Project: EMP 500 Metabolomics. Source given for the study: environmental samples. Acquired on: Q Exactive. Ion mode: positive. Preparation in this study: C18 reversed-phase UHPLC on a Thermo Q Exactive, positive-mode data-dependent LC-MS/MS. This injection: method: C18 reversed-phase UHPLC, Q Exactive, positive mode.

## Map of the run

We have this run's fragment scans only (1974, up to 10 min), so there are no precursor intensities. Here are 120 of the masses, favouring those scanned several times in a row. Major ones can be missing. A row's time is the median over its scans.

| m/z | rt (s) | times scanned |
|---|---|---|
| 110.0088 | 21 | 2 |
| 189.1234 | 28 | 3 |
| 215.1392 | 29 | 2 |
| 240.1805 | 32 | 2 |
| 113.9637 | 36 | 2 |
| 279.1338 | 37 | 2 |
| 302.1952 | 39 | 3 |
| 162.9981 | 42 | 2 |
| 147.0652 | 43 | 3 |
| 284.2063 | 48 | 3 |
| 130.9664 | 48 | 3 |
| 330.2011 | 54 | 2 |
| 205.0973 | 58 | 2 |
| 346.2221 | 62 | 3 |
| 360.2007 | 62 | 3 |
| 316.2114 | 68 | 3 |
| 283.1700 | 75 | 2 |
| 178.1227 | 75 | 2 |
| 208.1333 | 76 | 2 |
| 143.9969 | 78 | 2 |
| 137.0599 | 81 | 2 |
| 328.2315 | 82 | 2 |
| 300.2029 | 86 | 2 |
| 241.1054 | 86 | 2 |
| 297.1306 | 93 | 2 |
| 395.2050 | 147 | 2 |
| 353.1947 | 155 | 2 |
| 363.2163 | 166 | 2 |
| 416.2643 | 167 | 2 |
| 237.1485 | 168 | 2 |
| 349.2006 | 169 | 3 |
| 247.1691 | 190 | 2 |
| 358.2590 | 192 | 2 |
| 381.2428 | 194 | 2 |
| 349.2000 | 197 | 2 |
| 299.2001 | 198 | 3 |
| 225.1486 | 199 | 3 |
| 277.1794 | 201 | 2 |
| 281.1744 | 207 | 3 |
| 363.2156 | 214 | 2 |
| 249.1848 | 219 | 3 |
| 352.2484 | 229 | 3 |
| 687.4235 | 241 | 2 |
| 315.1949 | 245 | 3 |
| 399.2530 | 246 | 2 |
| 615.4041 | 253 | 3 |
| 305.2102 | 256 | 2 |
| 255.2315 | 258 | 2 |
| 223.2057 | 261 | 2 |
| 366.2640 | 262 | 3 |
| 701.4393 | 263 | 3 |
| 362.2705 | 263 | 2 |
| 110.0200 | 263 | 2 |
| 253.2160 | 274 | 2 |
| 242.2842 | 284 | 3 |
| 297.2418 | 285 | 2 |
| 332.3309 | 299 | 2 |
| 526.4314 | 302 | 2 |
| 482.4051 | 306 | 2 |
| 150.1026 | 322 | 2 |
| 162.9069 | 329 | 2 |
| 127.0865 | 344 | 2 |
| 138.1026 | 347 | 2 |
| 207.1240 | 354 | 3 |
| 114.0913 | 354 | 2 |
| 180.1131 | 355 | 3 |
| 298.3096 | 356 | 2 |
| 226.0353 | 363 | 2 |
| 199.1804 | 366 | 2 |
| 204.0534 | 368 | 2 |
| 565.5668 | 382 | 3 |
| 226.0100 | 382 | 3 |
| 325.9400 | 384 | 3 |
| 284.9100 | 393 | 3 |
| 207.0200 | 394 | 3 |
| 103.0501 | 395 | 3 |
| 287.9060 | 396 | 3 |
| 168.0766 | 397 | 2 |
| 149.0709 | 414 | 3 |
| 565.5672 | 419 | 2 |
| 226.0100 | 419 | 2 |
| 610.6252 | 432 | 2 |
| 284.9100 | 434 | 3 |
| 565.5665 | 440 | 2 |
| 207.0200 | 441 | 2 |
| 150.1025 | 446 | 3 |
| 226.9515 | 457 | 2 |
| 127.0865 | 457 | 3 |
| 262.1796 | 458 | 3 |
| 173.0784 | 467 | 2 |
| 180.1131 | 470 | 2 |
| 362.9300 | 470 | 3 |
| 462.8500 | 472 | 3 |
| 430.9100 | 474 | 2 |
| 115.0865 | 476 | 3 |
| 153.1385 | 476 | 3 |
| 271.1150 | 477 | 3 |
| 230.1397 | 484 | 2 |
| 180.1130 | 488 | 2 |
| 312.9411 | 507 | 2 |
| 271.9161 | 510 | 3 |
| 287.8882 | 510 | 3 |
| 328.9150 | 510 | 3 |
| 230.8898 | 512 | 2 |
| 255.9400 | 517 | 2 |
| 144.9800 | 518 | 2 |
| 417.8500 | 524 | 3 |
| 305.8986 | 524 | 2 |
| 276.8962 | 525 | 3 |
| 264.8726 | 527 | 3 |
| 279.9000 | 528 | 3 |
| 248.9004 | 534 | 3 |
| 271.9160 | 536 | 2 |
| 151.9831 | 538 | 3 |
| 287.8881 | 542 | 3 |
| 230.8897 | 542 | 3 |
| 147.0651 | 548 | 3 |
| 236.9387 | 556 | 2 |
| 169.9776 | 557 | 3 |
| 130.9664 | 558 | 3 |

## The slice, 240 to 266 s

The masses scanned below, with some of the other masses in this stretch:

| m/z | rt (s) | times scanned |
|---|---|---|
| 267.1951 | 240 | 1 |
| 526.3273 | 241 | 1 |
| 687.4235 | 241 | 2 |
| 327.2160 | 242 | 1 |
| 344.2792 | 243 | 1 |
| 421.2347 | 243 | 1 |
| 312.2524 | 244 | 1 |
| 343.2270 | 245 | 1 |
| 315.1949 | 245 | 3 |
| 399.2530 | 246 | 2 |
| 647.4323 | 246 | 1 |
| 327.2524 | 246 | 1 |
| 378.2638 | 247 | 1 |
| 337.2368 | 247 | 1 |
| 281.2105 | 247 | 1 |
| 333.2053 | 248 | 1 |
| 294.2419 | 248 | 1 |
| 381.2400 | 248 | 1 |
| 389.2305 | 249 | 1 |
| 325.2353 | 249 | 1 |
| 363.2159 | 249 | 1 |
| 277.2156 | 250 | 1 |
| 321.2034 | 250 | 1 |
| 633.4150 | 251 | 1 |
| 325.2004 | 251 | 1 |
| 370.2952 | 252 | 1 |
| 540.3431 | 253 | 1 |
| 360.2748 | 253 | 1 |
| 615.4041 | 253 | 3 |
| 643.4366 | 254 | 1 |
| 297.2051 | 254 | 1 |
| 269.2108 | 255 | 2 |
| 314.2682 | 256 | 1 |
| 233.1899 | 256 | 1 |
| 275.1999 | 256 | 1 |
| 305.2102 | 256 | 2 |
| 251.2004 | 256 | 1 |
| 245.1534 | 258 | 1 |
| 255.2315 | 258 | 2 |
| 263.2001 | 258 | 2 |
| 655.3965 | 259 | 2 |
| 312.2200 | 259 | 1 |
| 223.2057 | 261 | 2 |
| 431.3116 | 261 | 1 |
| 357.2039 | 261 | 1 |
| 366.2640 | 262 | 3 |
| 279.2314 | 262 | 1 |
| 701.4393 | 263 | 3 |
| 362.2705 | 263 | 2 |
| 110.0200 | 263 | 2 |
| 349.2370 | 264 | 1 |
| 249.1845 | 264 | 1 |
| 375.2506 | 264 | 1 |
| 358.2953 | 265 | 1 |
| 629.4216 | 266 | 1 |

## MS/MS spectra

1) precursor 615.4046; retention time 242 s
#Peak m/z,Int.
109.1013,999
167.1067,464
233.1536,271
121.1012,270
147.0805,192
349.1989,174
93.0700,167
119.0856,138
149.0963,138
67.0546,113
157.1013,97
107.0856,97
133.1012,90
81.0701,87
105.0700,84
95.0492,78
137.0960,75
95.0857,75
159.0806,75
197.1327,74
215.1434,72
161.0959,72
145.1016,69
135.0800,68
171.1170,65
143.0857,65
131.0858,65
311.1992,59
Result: C40H55O5+; most likely C40H54O5 as [M+H]+. No structure assigned.
Annotated peaks:
m/z 67.0546 C5H7+
m/z 81.0701 C6H9+
m/z 93.0700 C7H9+
m/z 95.0492 C6H7O+
m/z 95.0857 C7H11+
m/z 105.0700 C8H9+
m/z 107.0856 C8H11+
m/z 109.1013 C8H13+
m/z 119.0856 C9H11+
m/z 121.1012 C9H13+
m/z 131.0858 C10H11+
m/z 133.1012 C10H13+
m/z 135.0800 C9H11O+
m/z 137.0960 C9H13O+
m/z 143.0857 C11H11+
m/z 145.1016 C11H13+
m/z 147.0805 C10H11O+
m/z 149.0963 C10H13O+
m/z 157.1013 C12H13+
m/z 159.0806 C11H11O+
m/z 161.0959 C11H13O+
m/z 167.1067 C10H15O2+
m/z 171.1170 C13H15+
m/z 197.1327 C15H17+
m/z 215.1434 C15H19O+
m/z 233.1536 C15H21O2+
m/z 311.1992 C21H27O2+

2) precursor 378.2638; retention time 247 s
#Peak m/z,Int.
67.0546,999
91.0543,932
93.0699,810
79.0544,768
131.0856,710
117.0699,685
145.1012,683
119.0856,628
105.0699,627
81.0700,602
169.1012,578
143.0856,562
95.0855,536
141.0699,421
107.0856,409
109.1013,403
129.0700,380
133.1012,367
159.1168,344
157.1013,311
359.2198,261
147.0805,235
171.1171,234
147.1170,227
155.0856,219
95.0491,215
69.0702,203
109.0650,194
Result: The ion is C22H36NO4+.
Annotated peaks:
m/z 67.0546 C5H7+
m/z 69.0702 C5H9+
m/z 79.0544 C6H7+
m/z 81.0700 C6H9+
m/z 91.0543 C7H7+
m/z 93.0699 C7H9+
m/z 95.0491 C6H7O+
m/z 95.0855 C7H11+
m/z 105.0699 C8H9+
m/z 107.0856 C8H11+
m/z 109.0650 C7H9O+
m/z 109.1013 C8H13+
m/z 117.0699 C9H9+
m/z 119.0856 C9H11+
m/z 129.0700 C10H9+
m/z 131.0856 C10H11+
m/z 133.1012 C10H13+
m/z 141.0699 C11H9+
m/z 143.0856 C11H11+
m/z 145.1012 C11H13+
m/z 147.0805 C10H11O+
m/z 147.1170 C11H15+
m/z 155.0856 C12H11+
m/z 157.1013 C12H13+
m/z 159.1168 C12H15+
m/z 169.1012 C13H13+
m/z 171.1171 C13H15+

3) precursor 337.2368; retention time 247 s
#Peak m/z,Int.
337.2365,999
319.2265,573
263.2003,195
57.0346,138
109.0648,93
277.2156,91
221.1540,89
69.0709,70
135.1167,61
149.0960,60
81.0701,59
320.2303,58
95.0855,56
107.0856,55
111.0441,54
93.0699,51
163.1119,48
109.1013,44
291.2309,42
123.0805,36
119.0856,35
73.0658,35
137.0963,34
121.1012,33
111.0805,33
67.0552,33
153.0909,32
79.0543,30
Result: The ion is C20H33O4+.
Annotated peaks:
m/z 57.0346 C3H5O+
m/z 67.0552 C5H7+
m/z 69.0709 C5H9+
m/z 73.0658 C4H9O+
m/z 79.0543 C6H7+
m/z 81.0701 C6H9+
m/z 93.0699 C7H9+
m/z 95.0855 C7H11+
m/z 107.0856 C8H11+
m/z 109.0648 C7H9O+
m/z 109.1013 C8H13+
m/z 111.0441 C6H7O2+
m/z 111.0805 C7H11O+
m/z 119.0856 C9H11+
m/z 121.1012 C9H13+
m/z 123.0805 C8H11O+
m/z 135.1167 C10H15+
m/z 137.0963 C9H13O+
m/z 149.0960 C10H13O+
m/z 153.0909 C9H13O2+
m/z 163.1119 C11H15O+
m/z 221.1540 C14H21O2+
m/z 263.2003 C17H27O2+ (C3H6O2 lost)
m/z 277.2156 C18H29O2+ (C2H4O2 lost)
m/z 291.2309 C19H31O2+ (CH2O2 lost)
m/z 319.2265 C20H31O3+ (H2O lost)
m/z 337.2365 C20H33O4+ (precursor)

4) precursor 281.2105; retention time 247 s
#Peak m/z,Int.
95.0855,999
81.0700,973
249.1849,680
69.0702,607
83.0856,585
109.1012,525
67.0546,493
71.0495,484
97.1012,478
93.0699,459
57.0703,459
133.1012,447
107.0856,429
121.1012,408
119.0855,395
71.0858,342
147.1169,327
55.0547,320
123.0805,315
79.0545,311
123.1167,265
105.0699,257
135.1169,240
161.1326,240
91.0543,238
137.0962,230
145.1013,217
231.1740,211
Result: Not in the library, but it fragments like FA 18:2;O offset by -16.0313 = -CH4. Likely C17H28O3, observed as [M+H]+. The link is tentative.
Annotated peaks:
m/z 55.0547 C4H7+
m/z 57.0703 C4H9+
m/z 67.0546 C5H7+
m/z 69.0702 C5H9+
m/z 71.0495 C4H7O+
m/z 71.0858 C5H11+
m/z 79.0545 C6H7+
m/z 81.0700 C6H9+
m/z 83.0856 C6H11+
m/z 91.0543 C7H7+
m/z 93.0699 C7H9+
m/z 95.0855 C7H11+
m/z 97.1012 C7H13+
m/z 105.0699 C8H9+
m/z 107.0856 C8H11+
m/z 109.1012 C8H13+
m/z 119.0855 C9H11+
m/z 121.1012 C9H13+
m/z 123.0805 C8H11O+
m/z 123.1167 C9H15+
m/z 133.1012 C10H13+
m/z 135.1169 C10H15+
m/z 137.0962 C9H13O+
m/z 145.1013 C11H13+
m/z 147.1169 C11H15+
m/z 161.1326 C12H17+

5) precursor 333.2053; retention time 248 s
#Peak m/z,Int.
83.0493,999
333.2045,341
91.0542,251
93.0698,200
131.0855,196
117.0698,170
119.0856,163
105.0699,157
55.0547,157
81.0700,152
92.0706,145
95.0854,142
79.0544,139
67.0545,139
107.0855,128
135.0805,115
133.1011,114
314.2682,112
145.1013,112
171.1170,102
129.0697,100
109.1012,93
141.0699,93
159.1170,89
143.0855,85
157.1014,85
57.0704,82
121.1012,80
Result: The ion is C20H29O4+.
Annotated peaks:
m/z 55.0547 C4H7+
m/z 57.0704 C4H9+
m/z 67.0545 C5H7+
m/z 79.0544 C6H7+
m/z 81.0700 C6H9+
m/z 83.0493 C5H7O+
m/z 91.0542 C7H7+
m/z 93.0698 C7H9+
m/z 95.0854 C7H11+
m/z 105.0699 C8H9+
m/z 107.0855 C8H11+
m/z 109.1012 C8H13+
m/z 117.0698 C9H9+
m/z 119.0856 C9H11+
m/z 121.1012 C9H13+
m/z 129.0697 C10H9+
m/z 131.0855 C10H11+
m/z 133.1011 C10H13+
m/z 135.0805 C9H11O+
m/z 141.0699 C11H9+
m/z 143.0855 C11H11+
m/z 145.1013 C11H13+
m/z 157.1014 C12H13+
m/z 159.1170 C12H15+
m/z 171.1170 C13H15+
m/z 333.2045 C20H29O4+ (precursor)

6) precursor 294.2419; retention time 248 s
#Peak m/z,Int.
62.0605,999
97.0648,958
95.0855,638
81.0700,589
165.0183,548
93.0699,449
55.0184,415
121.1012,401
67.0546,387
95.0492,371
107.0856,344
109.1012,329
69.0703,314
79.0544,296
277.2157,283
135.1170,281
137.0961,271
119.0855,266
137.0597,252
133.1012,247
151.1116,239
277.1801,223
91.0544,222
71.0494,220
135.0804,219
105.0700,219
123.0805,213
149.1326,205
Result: NAE 16:3, C18H31NO2, [M+H]+; N-acylethanolamine by its class-specific fragments.
Annotated peaks:
m/z 55.0184 C3H3O+
m/z 62.0605 C2H8NO+
m/z 67.0546 C5H7+
m/z 69.0703 C5H9+
m/z 71.0494 C4H7O+
m/z 79.0544 C6H7+
m/z 81.0700 C6H9+
m/z 91.0544 C7H7+
m/z 93.0699 C7H9+
m/z 95.0492 C6H7O+
m/z 95.0855 C7H11+
m/z 97.0648 C6H9O+
m/z 105.0700 C8H9+
m/z 107.0856 C8H11+
m/z 109.1012 C8H13+
m/z 119.0855 C9H11+
m/z 121.1012 C9H13+
m/z 123.0805 C8H11O+
m/z 133.1012 C10H13+
m/z 135.0804 C9H11O+
m/z 135.1170 C10H15+
m/z 137.0597 C8H9O2+
m/z 137.0961 C9H13O+
m/z 149.1326 C11H17+
m/z 151.1116 C10H15O+
m/z 277.2157 C18H29O2+ (NH3 lost)

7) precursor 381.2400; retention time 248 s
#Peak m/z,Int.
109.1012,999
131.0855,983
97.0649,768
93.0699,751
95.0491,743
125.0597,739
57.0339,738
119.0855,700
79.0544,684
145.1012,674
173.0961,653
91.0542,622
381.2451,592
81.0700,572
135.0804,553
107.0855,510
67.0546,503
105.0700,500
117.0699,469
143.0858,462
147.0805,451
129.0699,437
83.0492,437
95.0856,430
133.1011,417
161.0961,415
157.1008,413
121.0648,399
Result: Ion C25H33O3+; neutral C25H32O3, RDBE 10; structure open.
Annotated peaks:
m/z 57.0339 C3H5O+
m/z 67.0546 C5H7+
m/z 79.0544 C6H7+
m/z 81.0700 C6H9+
m/z 83.0492 C5H7O+
m/z 91.0542 C7H7+
m/z 93.0699 C7H9+
m/z 95.0491 C6H7O+
m/z 95.0856 C7H11+
m/z 97.0649 C6H9O+
m/z 105.0700 C8H9+
m/z 107.0855 C8H11+
m/z 109.1012 C8H13+
m/z 117.0699 C9H9+
m/z 119.0855 C9H11+
m/z 121.0648 C8H9O+
m/z 125.0597 C7H9O2+
m/z 129.0699 C10H9+
m/z 131.0855 C10H11+
m/z 133.1011 C10H13+
m/z 135.0804 C9H11O+
m/z 143.0858 C11H11+
m/z 145.1012 C11H13+
m/z 147.0805 C10H11O+
m/z 157.1008 C12H13+
m/z 161.0961 C11H13O+
m/z 173.0961 C12H13O+
m/z 381.2451 C25H33O3+ (precursor)

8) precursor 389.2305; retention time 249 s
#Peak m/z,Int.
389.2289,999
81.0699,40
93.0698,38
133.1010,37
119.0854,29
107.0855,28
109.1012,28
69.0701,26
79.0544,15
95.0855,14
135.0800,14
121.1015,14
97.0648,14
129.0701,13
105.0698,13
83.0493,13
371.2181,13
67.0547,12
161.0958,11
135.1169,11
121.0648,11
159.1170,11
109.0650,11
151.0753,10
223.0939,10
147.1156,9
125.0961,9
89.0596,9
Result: C21H34NaO5+ fits the precursor's mass; [M+Na]+ of C21H34O5. Structure not assigned.
Annotated peaks:
m/z 67.0547 C5H7+
m/z 69.0701 C5H9+
m/z 79.0544 C6H7+
m/z 81.0699 C6H9+
m/z 83.0493 C5H7O+
m/z 93.0698 C7H9+
m/z 95.0855 C7H11+
m/z 97.0648 C6H9O+
m/z 105.0698 C8H9+
m/z 107.0855 C8H11+
m/z 109.0650 C7H9O+
m/z 109.1012 C8H13+
m/z 119.0854 C9H11+
m/z 121.0648 C8H9O+
m/z 121.1015 C9H13+
m/z 125.0961 C8H13O+
m/z 129.0701 C10H9+
m/z 133.1010 C10H13+
m/z 135.0800 C9H11O+
m/z 135.1169 C10H15+
m/z 151.0753 C9H11O2+
m/z 159.1170 C12H15+
m/z 161.0958 C11H13O+
m/z 223.0939 C10H16NaO4+
m/z 371.2181 C21H32NaO4+ (H2O lost)
m/z 389.2289 C21H34NaO5+ (precursor)

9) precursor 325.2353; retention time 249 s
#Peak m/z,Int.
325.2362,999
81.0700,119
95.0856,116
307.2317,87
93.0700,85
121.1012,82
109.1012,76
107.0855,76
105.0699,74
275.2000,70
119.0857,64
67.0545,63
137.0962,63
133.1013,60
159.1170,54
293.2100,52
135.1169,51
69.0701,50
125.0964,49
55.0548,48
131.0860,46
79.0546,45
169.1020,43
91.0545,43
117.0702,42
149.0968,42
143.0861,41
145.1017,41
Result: The ion is C19H33O4+.
Annotated peaks:
m/z 55.0548 C4H7+
m/z 67.0545 C5H7+
m/z 69.0701 C5H9+
m/z 79.0546 C6H7+
m/z 81.0700 C6H9+
m/z 91.0545 C7H7+
m/z 93.0700 C7H9+
m/z 95.0856 C7H11+
m/z 105.0699 C8H9+
m/z 107.0855 C8H11+
m/z 109.1012 C8H13+
m/z 117.0702 C9H9+
m/z 119.0857 C9H11+
m/z 121.1012 C9H13+
m/z 125.0964 C8H13O+
m/z 131.0860 C10H11+
m/z 133.1013 C10H13+
m/z 135.1169 C10H15+
m/z 137.0962 C9H13O+
m/z 143.0861 C11H11+
m/z 145.1017 C11H13+
m/z 149.0968 C10H13O+
m/z 159.1170 C12H15+
m/z 169.1020 C13H13+
m/z 275.2000 C18H27O2+
m/z 293.2100 C18H29O3+ (CH4O lost)
m/z 325.2362 C19H33O4+ (precursor)

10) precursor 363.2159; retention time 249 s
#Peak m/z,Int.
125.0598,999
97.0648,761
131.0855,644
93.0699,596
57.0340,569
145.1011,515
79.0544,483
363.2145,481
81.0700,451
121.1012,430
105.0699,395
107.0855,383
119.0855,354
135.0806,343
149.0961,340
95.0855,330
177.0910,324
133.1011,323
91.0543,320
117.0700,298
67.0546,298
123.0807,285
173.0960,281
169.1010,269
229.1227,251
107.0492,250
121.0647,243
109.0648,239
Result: C21H31O5+; most likely C21H30O5 as [M+H]+. No structure assigned.
Annotated peaks:
m/z 57.0340 C3H5O+
m/z 67.0546 C5H7+
m/z 79.0544 C6H7+
m/z 81.0700 C6H9+
m/z 91.0543 C7H7+
m/z 93.0699 C7H9+
m/z 95.0855 C7H11+
m/z 97.0648 C6H9O+
m/z 105.0699 C8H9+
m/z 107.0492 C7H7O+
m/z 107.0855 C8H11+
m/z 109.0648 C7H9O+
m/z 117.0700 C9H9+
m/z 119.0855 C9H11+
m/z 121.0647 C8H9O+
m/z 121.1012 C9H13+
m/z 123.0807 C8H11O+
m/z 125.0598 C7H9O2+
m/z 131.0855 C10H11+
m/z 133.1011 C10H13+
m/z 135.0806 C9H11O+
m/z 145.1011 C11H13+
m/z 149.0961 C10H13O+
m/z 169.1010 C13H13+
m/z 173.0960 C12H13O+
m/z 177.0910 C11H13O2+
m/z 229.1227 C15H17O2+
m/z 363.2145 C21H31O5+ (precursor)

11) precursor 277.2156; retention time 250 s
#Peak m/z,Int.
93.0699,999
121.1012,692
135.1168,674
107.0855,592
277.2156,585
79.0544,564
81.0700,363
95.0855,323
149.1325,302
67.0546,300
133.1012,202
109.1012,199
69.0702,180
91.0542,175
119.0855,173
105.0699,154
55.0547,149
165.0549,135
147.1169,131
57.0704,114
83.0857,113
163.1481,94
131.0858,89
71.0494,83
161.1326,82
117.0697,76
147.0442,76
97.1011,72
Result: Comes out with scan 6, and together they fit one molecule, C18H31NO2, as [M+H]+ there and [M+H-NH3]+ here. So this ion is probably C18H29O2+.
Annotated peaks:
m/z 55.0547 C4H7+
m/z 57.0704 C4H9+
m/z 67.0546 C5H7+
m/z 69.0702 C5H9+
m/z 71.0494 C4H7O+
m/z 79.0544 C6H7+
m/z 81.0700 C6H9+
m/z 83.0857 C6H11+
m/z 91.0542 C7H7+
m/z 93.0699 C7H9+
m/z 95.0855 C7H11+
m/z 97.1011 C7H13+
m/z 105.0699 C8H9+
m/z 107.0855 C8H11+
m/z 109.1012 C8H13+
m/z 117.0697 C9H9+
m/z 119.0855 C9H11+
m/z 121.1012 C9H13+
m/z 131.0858 C10H11+
m/z 133.1012 C10H13+
m/z 135.1168 C10H15+
m/z 147.1169 C11H15+
m/z 149.1325 C11H17+
m/z 161.1326 C12H17+
m/z 163.1481 C12H19+
m/z 277.2156 C18H29O2+ (precursor)

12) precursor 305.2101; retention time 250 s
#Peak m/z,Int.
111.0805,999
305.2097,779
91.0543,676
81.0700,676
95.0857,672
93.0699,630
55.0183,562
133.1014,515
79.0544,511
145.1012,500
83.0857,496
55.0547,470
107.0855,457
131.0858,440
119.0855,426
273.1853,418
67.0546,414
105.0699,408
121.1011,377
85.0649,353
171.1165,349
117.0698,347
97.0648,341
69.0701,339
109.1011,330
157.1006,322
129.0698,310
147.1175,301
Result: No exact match. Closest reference: FA 18:3;O2 ([M+H-H2O]+ 293.2111), shifted by +12.0000 (+C). That gives C19H29O3+. Treat the relationship as a lead only.
Annotated peaks:
m/z 55.0183 C3H3O+
m/z 55.0547 C4H7+
m/z 67.0546 C5H7+
m/z 69.0701 C5H9+
m/z 79.0544 C6H7+
m/z 81.0700 C6H9+
m/z 83.0857 C6H11+
m/z 85.0649 C5H9O+
m/z 91.0543 C7H7+
m/z 93.0699 C7H9+
m/z 95.0857 C7H11+
m/z 97.0648 C6H9O+
m/z 105.0699 C8H9+
m/z 107.0855 C8H11+
m/z 109.1011 C8H13+
m/z 111.0805 C7H11O+
m/z 117.0698 C9H9+
m/z 119.0855 C9H11+
m/z 121.1011 C9H13+
m/z 129.0698 C10H9+
m/z 131.0858 C10H11+
m/z 133.1014 C10H13+
m/z 145.1012 C11H13+
m/z 147.1175 C11H15+
m/z 157.1006 C12H13+
m/z 171.1165 C13H15+
m/z 305.2097 C19H29O3+ (precursor)

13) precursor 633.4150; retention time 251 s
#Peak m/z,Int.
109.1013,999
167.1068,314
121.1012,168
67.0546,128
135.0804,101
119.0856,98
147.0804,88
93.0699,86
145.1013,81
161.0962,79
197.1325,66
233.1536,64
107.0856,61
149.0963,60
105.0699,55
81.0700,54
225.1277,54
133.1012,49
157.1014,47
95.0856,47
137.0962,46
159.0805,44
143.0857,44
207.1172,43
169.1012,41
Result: Tentatively 19'-Hydroxyfucoxanthinol, CC(C=CC=C(C=C=C1C(C)(C)CC(O)CC1(C)O)CO)=CC=CC=C(C)C=CC=C(C)C(=O)CC12OC1(C)CC(O)CC2(C)C or a related isomer (C40H56O6, [M+H]+). Likely class: Prenol lipids.
Annotated peaks:
m/z 67.0546 C5H7+
m/z 81.0700 C6H9+
m/z 93.0699 C7H9+
m/z 95.0856 C7H11+
m/z 105.0699 C8H9+
m/z 107.0856 C8H11+
m/z 109.1013 C8H13+
m/z 119.0856 C9H11+
m/z 121.1012 C9H13+
m/z 133.1012 C10H13+
m/z 135.0804 C9H11O+
m/z 137.0962 C9H13O+
m/z 143.0857 C11H11+
m/z 145.1013 C11H13+
m/z 147.0804 C10H11O+
m/z 149.0963 C10H13O+
m/z 157.1014 C12H13+
m/z 159.0805 C11H11O+
m/z 161.0962 C11H13O+
m/z 167.1068 C10H15O2+
m/z 169.1012 C13H13+
m/z 197.1325 C15H17+
m/z 207.1172 C16H15+
m/z 225.1277 C16H17O+
m/z 233.1536 C15H21O2+

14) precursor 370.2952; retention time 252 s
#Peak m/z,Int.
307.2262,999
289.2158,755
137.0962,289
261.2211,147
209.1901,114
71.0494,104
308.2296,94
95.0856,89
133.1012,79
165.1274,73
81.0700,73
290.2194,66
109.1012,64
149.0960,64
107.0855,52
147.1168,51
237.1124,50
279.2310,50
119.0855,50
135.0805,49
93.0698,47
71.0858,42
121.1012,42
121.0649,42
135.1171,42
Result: C21H40NO4+; most likely C21H36O4 as [M+NH4]+. No structure assigned.
Annotated peaks:
m/z 71.0494 C4H7O+
m/z 71.0858 C5H11+
m/z 81.0700 C6H9+
m/z 93.0698 C7H9+
m/z 95.0856 C7H11+
m/z 107.0855 C8H11+
m/z 109.1012 C8H13+
m/z 119.0855 C9H11+
m/z 121.0649 C8H9O+
m/z 121.1012 C9H13+
m/z 133.1012 C10H13+
m/z 135.0805 C9H11O+
m/z 135.1171 C10H15+
m/z 137.0962 C9H13O+
m/z 147.1168 C11H15+
m/z 149.0960 C10H13O+
m/z 165.1274 C11H17O+
m/z 209.1901 C14H25O+
m/z 261.2211 C18H29O+
m/z 279.2310 C18H31O2+ (C3H9NO2 lost)
m/z 289.2158 C19H29O2+
m/z 307.2262 C19H31O3+

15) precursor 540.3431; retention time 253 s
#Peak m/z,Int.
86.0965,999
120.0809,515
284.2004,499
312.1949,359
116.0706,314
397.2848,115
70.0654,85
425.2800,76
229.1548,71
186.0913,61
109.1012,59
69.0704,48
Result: Ion formula probably C31H46N3O5+. Likely class: Carboxylic acids and derivatives.
Annotated peaks:
m/z 69.0704 C5H9+
m/z 70.0654 C4H8N+
m/z 86.0965 C5H12N+
m/z 109.1012 C8H13+
m/z 116.0706 C5H10NO2+
m/z 120.0809 C8H10N+
m/z 186.0913 C12H12NO+
m/z 229.1548 C11H21N2O3+
m/z 284.2004 C19H26NO+
m/z 312.1949 C20H26NO2+
m/z 397.2848 C25H37N2O2+
m/z 425.2800 C26H37N2O3+

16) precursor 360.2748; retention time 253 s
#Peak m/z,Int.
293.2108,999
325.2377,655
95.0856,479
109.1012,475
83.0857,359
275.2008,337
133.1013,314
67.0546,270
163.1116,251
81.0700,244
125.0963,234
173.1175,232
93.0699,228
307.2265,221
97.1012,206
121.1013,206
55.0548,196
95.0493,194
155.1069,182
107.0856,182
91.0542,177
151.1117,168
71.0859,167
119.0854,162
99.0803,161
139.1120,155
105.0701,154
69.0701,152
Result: C19H38NO5+; most likely C19H34O5 as [M+NH4]+. No structure assigned. Likely class: Fatty Acyls.
Annotated peaks:
m/z 55.0548 C4H7+
m/z 67.0546 C5H7+
m/z 69.0701 C5H9+
m/z 71.0859 C5H11+
m/z 81.0700 C6H9+
m/z 83.0857 C6H11+
m/z 91.0542 C7H7+
m/z 93.0699 C7H9+
m/z 95.0493 C6H7O+
m/z 95.0856 C7H11+
m/z 97.1012 C7H13+
m/z 99.0803 C6H11O+
m/z 105.0701 C8H9+
m/z 107.0856 C8H11+
m/z 109.1012 C8H13+
m/z 119.0854 C9H11+
m/z 121.1013 C9H13+
m/z 125.0963 C8H13O+
m/z 133.1013 C10H13+
m/z 139.1120 C9H15O+
m/z 151.1117 C10H15O+
m/z 155.1069 C9H15O2+
m/z 163.1116 C11H15O+
m/z 173.1175 C9H17O3+
m/z 275.2008 C18H27O2+
m/z 293.2108 C18H29O3+
m/z 307.2265 C19H31O3+ (2 H2O + NH3 lost)
m/z 325.2377 C19H33O4+ (H2O + NH3 lost)

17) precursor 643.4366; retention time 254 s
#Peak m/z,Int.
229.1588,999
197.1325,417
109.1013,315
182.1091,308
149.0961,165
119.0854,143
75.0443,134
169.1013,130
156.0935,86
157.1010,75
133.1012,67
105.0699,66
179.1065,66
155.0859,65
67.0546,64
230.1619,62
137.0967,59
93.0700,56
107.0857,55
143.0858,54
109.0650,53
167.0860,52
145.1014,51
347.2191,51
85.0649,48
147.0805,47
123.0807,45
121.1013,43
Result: Low-mass fragments fit 169.1013 C13H13+, 157.1010 C12H13+, 155.0859 C12H11+, 145.1014 C11H13+, 143.0858 C11H11+, 137.0967 C9H13O+, 133.1012 C10H13+, 119.0854 C9H11+, 109.1013 C8H13+, 107.0857 C8H11+, 105.0699 C8H9+, 93.0700 C7H9+, 75.0443 C3H7O2+, 67.0546 C5H7+. Ranked ion formulas (unconfirmed): C42H59O5+, score 0.21.

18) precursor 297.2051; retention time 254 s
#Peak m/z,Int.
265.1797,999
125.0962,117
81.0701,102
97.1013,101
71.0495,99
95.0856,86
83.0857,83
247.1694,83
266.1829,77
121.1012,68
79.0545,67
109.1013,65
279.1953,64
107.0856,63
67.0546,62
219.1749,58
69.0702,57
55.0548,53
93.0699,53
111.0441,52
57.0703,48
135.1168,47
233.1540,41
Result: The ion is C17H29O4+.
Annotated peaks:
m/z 55.0548 C4H7+
m/z 57.0703 C4H9+
m/z 67.0546 C5H7+
m/z 69.0702 C5H9+
m/z 71.0495 C4H7O+
m/z 79.0545 C6H7+
m/z 81.0701 C6H9+
m/z 83.0857 C6H11+
m/z 93.0699 C7H9+
m/z 95.0856 C7H11+
m/z 97.1013 C7H13+
m/z 107.0856 C8H11+
m/z 109.1013 C8H13+
m/z 111.0441 C6H7O2+
m/z 121.1012 C9H13+
m/z 125.0962 C8H13O+
m/z 135.1168 C10H15+
m/z 219.1749 C15H23O+ (C2H6O3 lost)
m/z 233.1540 C15H21O2+
m/z 247.1694 C16H23O2+
m/z 265.1797 C16H25O3+ (CH4O lost)
m/z 279.1953 C17H27O3+ (H2O lost)

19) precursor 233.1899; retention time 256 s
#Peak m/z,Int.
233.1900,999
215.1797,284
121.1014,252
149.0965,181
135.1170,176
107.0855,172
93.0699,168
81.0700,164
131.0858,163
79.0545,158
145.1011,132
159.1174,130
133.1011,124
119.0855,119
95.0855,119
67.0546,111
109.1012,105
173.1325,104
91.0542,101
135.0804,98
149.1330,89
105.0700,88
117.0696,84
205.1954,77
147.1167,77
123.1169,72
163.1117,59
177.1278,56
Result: The ion is C16H25O+.
Annotated peaks:
m/z 67.0546 C5H7+
m/z 79.0545 C6H7+
m/z 81.0700 C6H9+
m/z 91.0542 C7H7+
m/z 93.0699 C7H9+
m/z 95.0855 C7H11+
m/z 105.0700 C8H9+
m/z 107.0855 C8H11+
m/z 109.1012 C8H13+
m/z 117.0696 C9H9+
m/z 119.0855 C9H11+
m/z 121.1014 C9H13+
m/z 123.1169 C9H15+
m/z 131.0858 C10H11+
m/z 133.1011 C10H13+
m/z 135.0804 C9H11O+ (C7H14 lost)
m/z 135.1170 C10H15+ (C6H10O lost)
m/z 145.1011 C11H13+ (C5H12O lost)
m/z 147.1167 C11H15+ (C5H10O lost)
m/z 149.0965 C10H13O+ (C6H12 lost)
m/z 149.1330 C11H17+ (C5H8O lost)
m/z 159.1174 C12H15+ (C4H10O lost)
m/z 163.1117 C11H15O+ (C5H10 lost)
m/z 173.1325 C13H17+ (C3H8O lost)
m/z 177.1278 C12H17O+ (C4H8 lost)
m/z 205.1954 C15H25+ (CO lost)
m/z 215.1797 C16H23+ (H2O lost)
m/z 233.1900 C16H25O+ (precursor)

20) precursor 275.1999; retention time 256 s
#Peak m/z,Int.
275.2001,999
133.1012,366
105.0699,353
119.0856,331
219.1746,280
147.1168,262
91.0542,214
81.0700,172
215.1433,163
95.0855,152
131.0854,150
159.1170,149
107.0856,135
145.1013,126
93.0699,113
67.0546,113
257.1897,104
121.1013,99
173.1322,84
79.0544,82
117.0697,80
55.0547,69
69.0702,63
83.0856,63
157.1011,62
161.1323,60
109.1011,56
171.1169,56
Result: The ion is C18H27O2+.
Annotated peaks:
m/z 55.0547 C4H7+
m/z 67.0546 C5H7+
m/z 69.0702 C5H9+
m/z 79.0544 C6H7+
m/z 81.0700 C6H9+
m/z 83.0856 C6H11+
m/z 91.0542 C7H7+
m/z 93.0699 C7H9+
m/z 95.0855 C7H11+
m/z 105.0699 C8H9+
m/z 107.0856 C8H11+
m/z 109.1011 C8H13+
m/z 117.0697 C9H9+
m/z 119.0856 C9H11+
m/z 121.1013 C9H13+
m/z 131.0854 C10H11+
m/z 133.1012 C10H13+
m/z 145.1013 C11H13+
m/z 147.1168 C11H15+
m/z 157.1011 C12H13+
m/z 159.1170 C12H15+
m/z 161.1323 C12H17+
m/z 171.1169 C13H15+
m/z 173.1322 C13H17+
m/z 215.1433 C15H19O+ (C3H8O lost)
m/z 219.1746 C15H23O+ (C3H4O lost)
m/z 257.1897 C18H25O+ (H2O lost)
m/z 275.2001 C18H27O2+ (precursor)

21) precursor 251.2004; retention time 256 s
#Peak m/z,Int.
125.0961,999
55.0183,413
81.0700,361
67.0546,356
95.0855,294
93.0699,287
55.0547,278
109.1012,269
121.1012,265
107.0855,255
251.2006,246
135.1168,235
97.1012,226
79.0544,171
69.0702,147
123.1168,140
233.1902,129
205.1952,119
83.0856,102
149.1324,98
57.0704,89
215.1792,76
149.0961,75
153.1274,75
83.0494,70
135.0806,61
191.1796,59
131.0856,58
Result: The ion is C16H27O2+.
Annotated peaks:
m/z 55.0183 C3H3O+
m/z 55.0547 C4H7+
m/z 57.0704 C4H9+
m/z 67.0546 C5H7+
m/z 69.0702 C5H9+
m/z 79.0544 C6H7+
m/z 81.0700 C6H9+
m/z 83.0494 C5H7O+
m/z 83.0856 C6H11+
m/z 93.0699 C7H9+
m/z 95.0855 C7H11+
m/z 97.1012 C7H13+
m/z 107.0855 C8H11+
m/z 109.1012 C8H13+
m/z 121.1012 C9H13+
m/z 123.1168 C9H15+
m/z 125.0961 C8H13O+
m/z 131.0856 C10H11+
m/z 135.0806 C9H11O+
m/z 135.1168 C10H15+
m/z 149.0961 C10H13O+
m/z 149.1324 C11H17+
m/z 153.1274 C10H17O+ (C6H10O lost)
m/z 191.1796 C14H23+ (C2H4O2 lost)
m/z 205.1952 C15H25+ (CH2O2 lost)
m/z 215.1792 C16H23+ (2 H2O lost)
m/z 233.1902 C16H25O+ (H2O lost)
m/z 251.2006 C16H27O2+ (precursor)

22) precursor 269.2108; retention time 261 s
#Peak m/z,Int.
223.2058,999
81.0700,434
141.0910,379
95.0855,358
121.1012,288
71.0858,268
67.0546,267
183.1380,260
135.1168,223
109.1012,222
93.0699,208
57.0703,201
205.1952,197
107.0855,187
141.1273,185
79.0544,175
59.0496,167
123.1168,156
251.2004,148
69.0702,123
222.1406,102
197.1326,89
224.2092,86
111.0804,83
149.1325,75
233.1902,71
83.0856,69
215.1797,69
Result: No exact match. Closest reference: 8-hydroxy-8-(3-octyloxiran-2-yl)octanoic acid, CCCCCCCCC1OC1C(O)CCCCCCC(=O)O ([M+H-H2O]+ 297.2424), shifted by -28.0313 (-C2H4). That gives C16H29O3+. The link is tentative.
Annotated peaks:
m/z 57.0703 C4H9+
m/z 67.0546 C5H7+
m/z 69.0702 C5H9+
m/z 71.0858 C5H11+
m/z 79.0544 C6H7+
m/z 81.0700 C6H9+
m/z 83.0856 C6H11+
m/z 93.0699 C7H9+
m/z 95.0855 C7H11+
m/z 107.0855 C8H11+
m/z 109.1012 C8H13+
m/z 111.0804 C7H11O+
m/z 121.1012 C9H13+
m/z 123.1168 C9H15+
m/z 135.1168 C10H15+
m/z 141.1273 C9H17O+
m/z 149.1325 C11H17+
m/z 183.1380 C11H19O2+ (C5H10O lost)
m/z 205.1952 C15H25+ (CH2O2 + H2O lost)
m/z 215.1797 C16H23+ (3 H2O lost)
m/z 223.2058 C15H27O+ (CH2O2 lost)
m/z 233.1902 C16H25O+ (2 H2O lost)
m/z 251.2004 C16H27O2+ (H2O lost)

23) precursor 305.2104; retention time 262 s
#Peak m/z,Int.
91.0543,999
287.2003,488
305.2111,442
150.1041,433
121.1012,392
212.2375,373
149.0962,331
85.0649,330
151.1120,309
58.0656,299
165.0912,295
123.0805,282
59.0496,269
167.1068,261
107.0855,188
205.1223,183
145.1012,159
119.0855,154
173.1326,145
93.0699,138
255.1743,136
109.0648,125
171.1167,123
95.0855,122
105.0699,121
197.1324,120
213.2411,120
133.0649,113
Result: The ion is C19H29O3+.
Annotated peaks:
m/z 59.0496 C3H7O+
m/z 85.0649 C5H9O+
m/z 91.0543 C7H7+
m/z 93.0699 C7H9+
m/z 95.0855 C7H11+
m/z 105.0699 C8H9+
m/z 107.0855 C8H11+
m/z 109.0648 C7H9O+
m/z 119.0855 C9H11+
m/z 121.1012 C9H13+
m/z 123.0805 C8H11O+
m/z 133.0649 C9H9O+
m/z 145.1012 C11H13+
m/z 149.0962 C10H13O+
m/z 150.1041 C10H14O+•
m/z 151.1120 C10H15O+
m/z 165.0912 C10H13O2+
m/z 167.1068 C10H15O2+
m/z 171.1167 C13H15+
m/z 173.1326 C13H17+
m/z 205.1223 C13H17O2+
m/z 255.1743 C18H23O+
m/z 287.2003 C19H27O2+ (H2O lost)
m/z 305.2111 C19H29O3+ (precursor)

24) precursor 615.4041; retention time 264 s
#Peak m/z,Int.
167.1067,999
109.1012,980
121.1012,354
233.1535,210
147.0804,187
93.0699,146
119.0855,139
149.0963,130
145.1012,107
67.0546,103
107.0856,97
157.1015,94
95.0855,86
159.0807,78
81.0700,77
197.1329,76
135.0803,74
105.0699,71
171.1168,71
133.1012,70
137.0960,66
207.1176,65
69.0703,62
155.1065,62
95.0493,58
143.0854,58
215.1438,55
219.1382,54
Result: This mass peaks at the same time as that of scan 13, and together they fit one molecule, C40H56O6, as [M+H]+ there and [M+H-H2O]+ here. The ion is then C40H55O5+.
Annotated peaks:
m/z 67.0546 C5H7+
m/z 69.0703 C5H9+
m/z 81.0700 C6H9+
m/z 93.0699 C7H9+
m/z 95.0493 C6H7O+
m/z 95.0855 C7H11+
m/z 105.0699 C8H9+
m/z 107.0856 C8H11+
m/z 109.1012 C8H13+
m/z 119.0855 C9H11+
m/z 121.1012 C9H13+
m/z 133.1012 C10H13+
m/z 135.0803 C9H11O+
m/z 137.0960 C9H13O+
m/z 143.0854 C11H11+
m/z 145.1012 C11H13+
m/z 147.0804 C10H11O+
m/z 149.0963 C10H13O+
m/z 155.1065 C9H15O2+
m/z 157.1015 C12H13+
m/z 159.0807 C11H11O+
m/z 167.1067 C10H15O2+
m/z 171.1168 C13H15+
m/z 197.1329 C15H17+
m/z 207.1176 C16H15+
m/z 215.1438 C15H19O+
m/z 219.1382 C14H19O2+
m/z 233.1535 C15H21O2+

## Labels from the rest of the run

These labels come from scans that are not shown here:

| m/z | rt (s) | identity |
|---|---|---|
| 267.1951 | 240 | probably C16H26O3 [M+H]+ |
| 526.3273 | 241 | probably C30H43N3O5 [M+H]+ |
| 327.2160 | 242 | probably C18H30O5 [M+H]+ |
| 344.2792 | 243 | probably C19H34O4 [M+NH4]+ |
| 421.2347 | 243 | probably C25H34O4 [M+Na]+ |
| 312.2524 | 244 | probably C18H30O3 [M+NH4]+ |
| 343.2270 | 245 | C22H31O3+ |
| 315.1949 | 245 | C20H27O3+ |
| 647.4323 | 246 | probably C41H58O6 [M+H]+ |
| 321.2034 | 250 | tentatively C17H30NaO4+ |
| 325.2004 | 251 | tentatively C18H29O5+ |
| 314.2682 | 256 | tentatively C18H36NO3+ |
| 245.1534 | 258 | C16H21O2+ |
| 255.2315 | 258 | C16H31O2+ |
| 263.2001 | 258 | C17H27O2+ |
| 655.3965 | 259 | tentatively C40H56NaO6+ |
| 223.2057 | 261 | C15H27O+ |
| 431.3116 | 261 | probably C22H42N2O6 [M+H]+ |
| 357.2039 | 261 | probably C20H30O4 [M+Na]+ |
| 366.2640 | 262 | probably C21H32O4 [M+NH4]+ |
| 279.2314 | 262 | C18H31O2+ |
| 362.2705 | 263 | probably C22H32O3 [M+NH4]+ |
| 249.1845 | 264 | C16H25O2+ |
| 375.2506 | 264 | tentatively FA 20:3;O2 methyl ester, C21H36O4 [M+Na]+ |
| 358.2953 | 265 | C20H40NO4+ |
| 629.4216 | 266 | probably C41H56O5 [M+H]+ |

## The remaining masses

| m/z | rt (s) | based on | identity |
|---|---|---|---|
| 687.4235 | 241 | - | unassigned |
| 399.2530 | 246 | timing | probably [M+H]+ of the molecule that gives 421.2347 (C25H34O4) |
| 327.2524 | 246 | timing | probably [M+H]+ of the molecule that gives 344.2792 (C19H34O4) |
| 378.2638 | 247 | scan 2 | C22H36NO4+ |
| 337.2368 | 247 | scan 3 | C20H33O4+ |
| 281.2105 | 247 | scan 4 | probably C17H28O3 [M+H]+ |
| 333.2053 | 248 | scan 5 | C20H29O4+ |
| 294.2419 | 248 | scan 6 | NAE 16:3, C18H31NO2 [M+H]+ |
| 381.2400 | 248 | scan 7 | C25H33O3+ |
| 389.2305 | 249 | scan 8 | probably C21H34O5 [M+Na]+ |
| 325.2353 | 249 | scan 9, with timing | probably [M+H-H2O]+ of the molecule that gives 360.2748 (C19H34O5) |
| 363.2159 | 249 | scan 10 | probably C21H30O5 [M+H]+ |
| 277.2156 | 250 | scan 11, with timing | probably [M+H-NH3]+ of the molecule that gives 294.2419 (NAE 16:3) |
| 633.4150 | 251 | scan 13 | tentatively 19'-Hydroxyfucoxanthinol or an isomer, C40H56O6 [M+H]+ |
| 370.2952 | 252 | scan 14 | probably C21H36O4 [M+NH4]+ |
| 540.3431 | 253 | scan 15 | tentatively C31H46N3O5+ |
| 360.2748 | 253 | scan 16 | probably C19H34O5 [M+NH4]+ |
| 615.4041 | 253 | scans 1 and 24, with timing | probably [M+H-H2O]+ of the molecule that gives 633.4150 (tentatively 19'-Hydroxyfucoxanthinol or an isomer) |
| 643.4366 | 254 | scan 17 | unassigned |
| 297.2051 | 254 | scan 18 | C17H29O4+ |
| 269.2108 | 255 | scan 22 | C16H29O3+ |
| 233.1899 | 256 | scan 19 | C16H25O+ |
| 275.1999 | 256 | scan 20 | C18H27O2+ |
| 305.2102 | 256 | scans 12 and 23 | C19H29O3+ |
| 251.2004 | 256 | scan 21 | C16H27O2+ |
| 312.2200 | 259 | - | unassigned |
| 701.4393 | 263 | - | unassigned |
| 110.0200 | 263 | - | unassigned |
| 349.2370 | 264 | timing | probably [M+H]+ of the molecule that gives 366.2640 (C21H32O4) |

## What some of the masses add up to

- At 243 s, 2 masses probably come from one molecule, C19H34O4: 344.2792 [M+NH4]+ and 327.2524 [M+H]+.
- At 243 s, 2 masses probably come from one molecule, C25H34O4: 421.2347 [M+Na]+ and 399.2530 [M+H]+.
- At 248 s, 2 masses probably come from one molecule, NAE 16:3 (C18H31NO2): 294.2419 [M+H]+ and 277.2156 [M+H-NH3]+.
- At 251 s, 2 masses probably come from one molecule, tentatively 19'-Hydroxyfucoxanthinol or an isomer (C40H56O6): 633.4150 [M+H]+ and 615.4041 [M+H-H2O]+.
- At 253 s, 2 masses probably come from one molecule, C19H34O5: 360.2748 [M+NH4]+ and 325.2353 [M+H-H2O]+.
- At 262 s, 2 masses probably come from one molecule, C21H32O4: 366.2640 [M+NH4]+ and 349.2370 [M+H]+.